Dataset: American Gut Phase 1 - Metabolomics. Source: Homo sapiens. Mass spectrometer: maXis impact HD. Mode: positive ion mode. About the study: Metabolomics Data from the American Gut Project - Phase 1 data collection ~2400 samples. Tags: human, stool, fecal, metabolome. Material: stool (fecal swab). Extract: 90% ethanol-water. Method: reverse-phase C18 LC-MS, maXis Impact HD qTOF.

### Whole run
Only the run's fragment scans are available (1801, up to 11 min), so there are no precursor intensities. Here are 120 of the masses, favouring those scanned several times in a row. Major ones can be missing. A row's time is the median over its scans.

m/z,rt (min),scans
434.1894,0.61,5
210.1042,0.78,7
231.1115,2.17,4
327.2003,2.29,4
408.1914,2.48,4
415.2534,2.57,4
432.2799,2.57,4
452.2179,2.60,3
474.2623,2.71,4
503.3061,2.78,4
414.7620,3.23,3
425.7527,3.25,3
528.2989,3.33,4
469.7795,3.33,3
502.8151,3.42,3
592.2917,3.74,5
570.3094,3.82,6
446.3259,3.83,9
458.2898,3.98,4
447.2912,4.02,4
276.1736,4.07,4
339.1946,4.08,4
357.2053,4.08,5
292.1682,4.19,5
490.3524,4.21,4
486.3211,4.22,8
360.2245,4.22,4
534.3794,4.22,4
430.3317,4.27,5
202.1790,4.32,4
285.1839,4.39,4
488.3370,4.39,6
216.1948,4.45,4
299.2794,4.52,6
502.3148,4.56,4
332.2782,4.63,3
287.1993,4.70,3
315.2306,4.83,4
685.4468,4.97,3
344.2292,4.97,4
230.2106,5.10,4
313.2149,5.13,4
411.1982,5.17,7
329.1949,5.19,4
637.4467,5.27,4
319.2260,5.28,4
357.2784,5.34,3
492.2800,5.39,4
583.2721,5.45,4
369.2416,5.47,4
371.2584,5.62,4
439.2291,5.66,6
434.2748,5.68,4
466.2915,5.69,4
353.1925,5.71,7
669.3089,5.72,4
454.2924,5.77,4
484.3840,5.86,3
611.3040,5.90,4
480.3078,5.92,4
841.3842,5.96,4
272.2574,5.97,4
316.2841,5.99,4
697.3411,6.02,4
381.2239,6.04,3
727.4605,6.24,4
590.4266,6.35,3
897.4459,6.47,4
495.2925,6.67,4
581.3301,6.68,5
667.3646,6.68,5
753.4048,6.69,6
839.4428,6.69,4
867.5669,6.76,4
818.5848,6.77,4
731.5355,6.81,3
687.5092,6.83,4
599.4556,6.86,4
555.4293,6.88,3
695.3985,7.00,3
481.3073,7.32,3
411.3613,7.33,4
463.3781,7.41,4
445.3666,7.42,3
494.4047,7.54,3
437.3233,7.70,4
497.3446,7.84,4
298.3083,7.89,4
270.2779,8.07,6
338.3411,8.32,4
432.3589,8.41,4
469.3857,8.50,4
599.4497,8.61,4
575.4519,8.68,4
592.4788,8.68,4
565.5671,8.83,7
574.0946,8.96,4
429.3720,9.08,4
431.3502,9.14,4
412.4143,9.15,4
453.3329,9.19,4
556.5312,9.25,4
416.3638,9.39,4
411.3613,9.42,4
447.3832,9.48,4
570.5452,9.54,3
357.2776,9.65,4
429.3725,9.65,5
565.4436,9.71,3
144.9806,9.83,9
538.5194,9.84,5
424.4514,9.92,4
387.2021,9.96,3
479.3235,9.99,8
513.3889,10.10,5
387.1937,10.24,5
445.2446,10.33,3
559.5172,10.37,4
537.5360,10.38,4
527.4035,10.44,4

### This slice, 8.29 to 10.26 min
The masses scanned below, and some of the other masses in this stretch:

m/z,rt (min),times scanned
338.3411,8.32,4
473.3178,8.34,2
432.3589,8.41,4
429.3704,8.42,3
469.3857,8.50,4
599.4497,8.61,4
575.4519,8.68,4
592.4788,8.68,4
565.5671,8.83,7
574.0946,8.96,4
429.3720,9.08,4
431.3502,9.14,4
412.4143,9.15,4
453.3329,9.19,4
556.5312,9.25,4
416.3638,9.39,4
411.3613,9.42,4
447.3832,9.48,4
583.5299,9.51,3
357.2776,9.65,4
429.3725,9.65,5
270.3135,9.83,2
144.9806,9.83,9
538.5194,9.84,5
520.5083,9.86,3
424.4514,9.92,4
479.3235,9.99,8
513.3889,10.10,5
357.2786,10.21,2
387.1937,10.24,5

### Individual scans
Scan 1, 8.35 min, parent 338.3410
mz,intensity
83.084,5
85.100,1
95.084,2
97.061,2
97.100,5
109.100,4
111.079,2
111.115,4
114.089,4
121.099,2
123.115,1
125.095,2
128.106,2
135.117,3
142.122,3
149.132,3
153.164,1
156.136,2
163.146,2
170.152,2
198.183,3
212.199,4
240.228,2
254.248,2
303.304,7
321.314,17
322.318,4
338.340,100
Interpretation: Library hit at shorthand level: FA 22:1 amide | C22H43NO | [M+H]+.
Annotated peaks: m/z 83.084 C6H11+; m/z 85.100 C6H13+; m/z 95.084 C7H11+; m/z 97.100 C7H13+; m/z 109.100 C8H13+; m/z 111.079 C7H11O+; m/z 111.115 C8H15+; m/z 121.099 C9H13+; m/z 123.115 C9H15+; m/z 125.095 C8H13O+; m/z 128.106 C7H14NO+; m/z 142.122 C8H16NO+; m/z 149.132 C11H17+; m/z 156.136 C9H18NO+; m/z 163.146 C12H19+; m/z 170.152 C10H20NO+; m/z 198.183 C12H24NO+; m/z 212.199 C13H26NO+; m/z 303.304 C22H39+ (loss of H2O + NH3); m/z 321.314 C22H41O+ (loss of NH3); m/z 338.340 precursor

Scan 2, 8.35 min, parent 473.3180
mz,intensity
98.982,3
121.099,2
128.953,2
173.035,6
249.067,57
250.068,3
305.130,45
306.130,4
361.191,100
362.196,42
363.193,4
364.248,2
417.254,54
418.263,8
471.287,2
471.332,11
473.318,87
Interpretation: C29H46O3P+; most likely C29H45O3P as [M+H]+. No structure assigned. (p = 0.93).
Ranked candidates for C29H45O3P [M+H]+: CC(C)(C)c1ccc(OP(C)(=O)Oc2ccc(C(C)(C)C)cc2C(C)(C)C)c(C(C)(C)C)c1 0.25; bis(2,4-ditert-butylphenyl) methyl phosphite, COP(Oc1ccc(C(C)(C)C)cc1C(C)(C)C)Oc1ccc(C(C)(C)C)cc1C(C)(C)C 0.14; Cc1cc(C(C)(C)C)c(OP(O)Oc2ccc(C(C)(C)C)cc2C(C)(C)C)c(C(C)(C)C)c1 0.11; something else 0.50
Annotated peaks: m/z 173.035 C7H10O3P+; m/z 305.130 C17H22O3P+; m/z 361.191 C21H30O3P+; m/z 417.254 C25H38O3P+ (loss of C4H8); m/z 473.318 precursor

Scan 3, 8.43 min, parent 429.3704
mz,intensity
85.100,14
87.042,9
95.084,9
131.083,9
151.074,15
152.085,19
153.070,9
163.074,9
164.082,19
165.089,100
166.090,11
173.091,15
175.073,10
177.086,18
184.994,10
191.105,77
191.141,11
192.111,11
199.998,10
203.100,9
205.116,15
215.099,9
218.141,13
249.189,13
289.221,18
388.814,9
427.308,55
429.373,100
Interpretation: Composition C29H49O2+; not identified further. (p = 0.96).
Annotated peaks: m/z 85.100 C6H13+; m/z 87.042 C4H7O2+; m/z 95.084 C7H11+; m/z 151.074 C9H11O2+; m/z 153.070 C12H9+; m/z 163.074 C10H11O2+; m/z 165.089 C10H13O2+; m/z 175.073 C11H11O2+; m/z 191.105 C12H15O2+; m/z 191.141 C13H19O+; m/z 429.373 precursor

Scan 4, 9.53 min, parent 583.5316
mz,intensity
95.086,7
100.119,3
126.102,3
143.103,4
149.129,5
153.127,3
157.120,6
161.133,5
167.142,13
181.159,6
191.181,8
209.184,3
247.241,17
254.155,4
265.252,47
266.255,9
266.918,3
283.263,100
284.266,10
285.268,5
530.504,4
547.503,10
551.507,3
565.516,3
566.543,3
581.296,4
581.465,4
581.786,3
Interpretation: C36H71O5+; most likely C36H70O5 as [M+H]+. No structure assigned. (p = 0.93).
Ranked candidates for C36H70O5 [M+H]+: 12-(12-hydroxyoctadecanoyloxy)octadecanoic acid, CCCCCCC(O)CCCCCCCCCCC(=O)OC(CCCCCC)CCCCCCCCCCC(=O)O 0.13; 12-(7-hydroxyoctadecanoyloxy)octadecanoic acid, CCCCCCCCCCCC(O)CCCCCC(=O)OC(CCCCCC)CCCCCCCCCCC(=O)O 0.06; something else 0.81
Annotated peaks: m/z 157.120 C9H17O2+; m/z 167.142 C11H19O+; m/z 181.159 C12H21O+; m/z 247.241 C18H31+; m/z 265.252 C18H33O+; m/z 283.263 C18H35O2+; m/z 547.503 C36H67O3+ (loss of 2 H2O)

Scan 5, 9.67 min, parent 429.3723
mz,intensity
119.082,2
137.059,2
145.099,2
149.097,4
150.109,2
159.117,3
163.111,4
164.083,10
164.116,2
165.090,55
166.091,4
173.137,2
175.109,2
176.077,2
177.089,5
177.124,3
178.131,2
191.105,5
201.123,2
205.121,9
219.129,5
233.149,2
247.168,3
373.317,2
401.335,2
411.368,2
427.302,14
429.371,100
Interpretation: Composition C29H49O2+; not identified further. (p = 0.99).
Annotated peaks: m/z 163.111 C11H15O+; m/z 165.090 C10H13O2+; m/z 177.089 C11H13O2+; m/z 191.105 C12H15O2+; m/z 205.121 C13H17O2+; m/z 247.168 C16H23O2+; m/z 429.371 precursor

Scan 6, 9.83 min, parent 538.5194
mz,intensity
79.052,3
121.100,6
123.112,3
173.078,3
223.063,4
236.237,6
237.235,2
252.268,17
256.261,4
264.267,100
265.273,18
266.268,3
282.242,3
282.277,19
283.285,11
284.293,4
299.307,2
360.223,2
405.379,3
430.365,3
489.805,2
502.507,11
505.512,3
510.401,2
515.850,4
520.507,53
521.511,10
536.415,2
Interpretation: Level 3: Cer 18:1;O2/16:0 | C34H67NO3 | [M+H]+.
Annotated peaks: m/z 121.100 C9H13+; m/z 236.237 C16H30N+; m/z 252.268 C17H34N+; m/z 256.261 C16H34NO+; m/z 264.267 C18H34N+; m/z 282.277 C18H36NO+; m/z 520.507 C34H66NO2+ (loss of H2O)

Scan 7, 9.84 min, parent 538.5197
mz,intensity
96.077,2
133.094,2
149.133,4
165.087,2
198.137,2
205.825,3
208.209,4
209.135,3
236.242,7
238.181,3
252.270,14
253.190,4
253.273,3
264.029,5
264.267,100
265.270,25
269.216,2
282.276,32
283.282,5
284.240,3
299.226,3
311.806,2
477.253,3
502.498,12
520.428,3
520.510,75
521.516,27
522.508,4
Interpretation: Level 3: Cer 18:1;O2/16:0 | C34H67NO3 | [M+H]+.
Annotated peaks: m/z 264.267 C18H34N+; m/z 282.276 C18H36NO+; m/z 502.498 C34H64NO+ (loss of 2 H2O)

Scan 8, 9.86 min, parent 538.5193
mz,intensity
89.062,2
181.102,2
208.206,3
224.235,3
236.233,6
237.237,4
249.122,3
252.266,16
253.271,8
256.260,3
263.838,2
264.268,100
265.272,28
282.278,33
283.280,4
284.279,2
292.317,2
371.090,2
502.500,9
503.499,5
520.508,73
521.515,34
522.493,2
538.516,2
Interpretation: Lipid: Cer 18:1;O2/16:0 (C34H67NO3, [M+H]+). Double-bond positions are not determined.
Annotated peaks: m/z 252.266 C17H34N+; m/z 264.268 C18H34N+; m/z 282.278 C18H36NO+; m/z 520.508 C34H66NO2+ (loss of H2O); m/z 538.516 precursor

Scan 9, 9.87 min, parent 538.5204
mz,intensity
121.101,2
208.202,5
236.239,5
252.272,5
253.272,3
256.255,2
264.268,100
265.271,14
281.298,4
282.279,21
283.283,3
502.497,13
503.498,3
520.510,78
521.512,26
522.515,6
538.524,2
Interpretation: Lipid: Cer 18:1;O2/16:0 (C34H67NO3, [M+H]+).
Annotated peaks: m/z 264.268 C18H34N+; m/z 282.279 C18H36NO+; m/z 502.497 C34H64NO+ (loss of 2 H2O)

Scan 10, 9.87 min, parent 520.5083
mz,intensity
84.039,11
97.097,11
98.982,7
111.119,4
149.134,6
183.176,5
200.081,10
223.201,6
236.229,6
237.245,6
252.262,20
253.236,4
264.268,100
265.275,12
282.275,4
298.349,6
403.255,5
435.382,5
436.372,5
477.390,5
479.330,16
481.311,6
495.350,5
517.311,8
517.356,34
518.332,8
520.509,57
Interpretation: Appears at about the same time as scan 6, and the two masses fit one molecule, C34H67NO3, as [M+H]+ there and [M+H-H2O]+ here. So this ion is probably C34H66NO2+.
Annotated peaks: m/z 264.268 C18H34N+; m/z 282.275 C18H36NO+; m/z 520.509 precursor

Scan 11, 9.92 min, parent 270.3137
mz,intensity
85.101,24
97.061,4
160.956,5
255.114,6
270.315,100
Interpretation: Composition C18H40N+; not identified further. (p = 1.00).
Annotated peaks: m/z 85.101 C6H13+; m/z 270.315 precursor

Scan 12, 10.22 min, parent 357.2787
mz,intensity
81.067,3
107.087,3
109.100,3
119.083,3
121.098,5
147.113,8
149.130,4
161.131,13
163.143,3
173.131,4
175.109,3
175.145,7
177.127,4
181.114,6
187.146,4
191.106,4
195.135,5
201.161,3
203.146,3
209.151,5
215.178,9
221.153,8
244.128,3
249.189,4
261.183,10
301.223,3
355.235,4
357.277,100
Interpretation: Composition C24H37O2+; not identified further. (p = 0.97).
Annotated peaks: m/z 109.100 C8H13+; m/z 149.130 C11H17+; m/z 161.131 C12H17+; m/z 173.131 C13H17+; m/z 177.127 C12H17O+; m/z 187.146 C14H19+; m/z 191.106 C12H15O2+; m/z 195.135 C12H19O2+; m/z 201.161 C15H21+; m/z 209.151 C13H21O2+; m/z 215.178 C16H23+; m/z 221.153 C14H21O2+; m/z 261.183 C17H25O2+ (loss of C7H12); m/z 357.277 precursor

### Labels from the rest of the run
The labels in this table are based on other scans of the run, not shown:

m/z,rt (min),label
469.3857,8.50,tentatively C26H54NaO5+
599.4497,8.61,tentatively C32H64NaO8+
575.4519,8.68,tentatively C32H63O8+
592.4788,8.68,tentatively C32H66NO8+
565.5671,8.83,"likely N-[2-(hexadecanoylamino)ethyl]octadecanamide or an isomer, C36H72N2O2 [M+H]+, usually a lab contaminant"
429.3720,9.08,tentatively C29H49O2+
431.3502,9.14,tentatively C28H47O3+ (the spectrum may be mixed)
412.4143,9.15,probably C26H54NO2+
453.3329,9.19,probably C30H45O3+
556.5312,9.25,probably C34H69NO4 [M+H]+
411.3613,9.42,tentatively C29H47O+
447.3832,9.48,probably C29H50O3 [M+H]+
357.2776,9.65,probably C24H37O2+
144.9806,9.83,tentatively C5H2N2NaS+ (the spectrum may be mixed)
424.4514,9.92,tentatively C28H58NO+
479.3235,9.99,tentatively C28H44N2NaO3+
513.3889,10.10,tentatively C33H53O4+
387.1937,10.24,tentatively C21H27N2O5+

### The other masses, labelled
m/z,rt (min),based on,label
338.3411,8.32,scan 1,"putatively FA 22:1 amide, C22H43NO [M+H]+, usually a lab contaminant"
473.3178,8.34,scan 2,probably C29H45O3P [M+H]+
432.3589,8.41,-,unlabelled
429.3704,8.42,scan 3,C29H49O2+
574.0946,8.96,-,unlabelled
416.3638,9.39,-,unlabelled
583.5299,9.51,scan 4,probably C36H70O5 [M+H]+
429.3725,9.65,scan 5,C29H49O2+
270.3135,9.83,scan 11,C18H40N+
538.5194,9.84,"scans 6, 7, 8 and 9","Cer 18:1;O2/16:0, C34H67NO3 [M+H]+"
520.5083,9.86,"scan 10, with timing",probably [M+H-H2O]+ of the molecule that gives 538.5194 (Cer 18:1;O2/16:0)
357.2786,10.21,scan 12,C24H37O2+

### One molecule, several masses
- At 9.84 min, 2 masses probably come from one molecule, Cer 18:1;O2/16:0 (C34H67NO3): 538.5194 [M+H]+ and 520.5083 [M+H-H2O]+.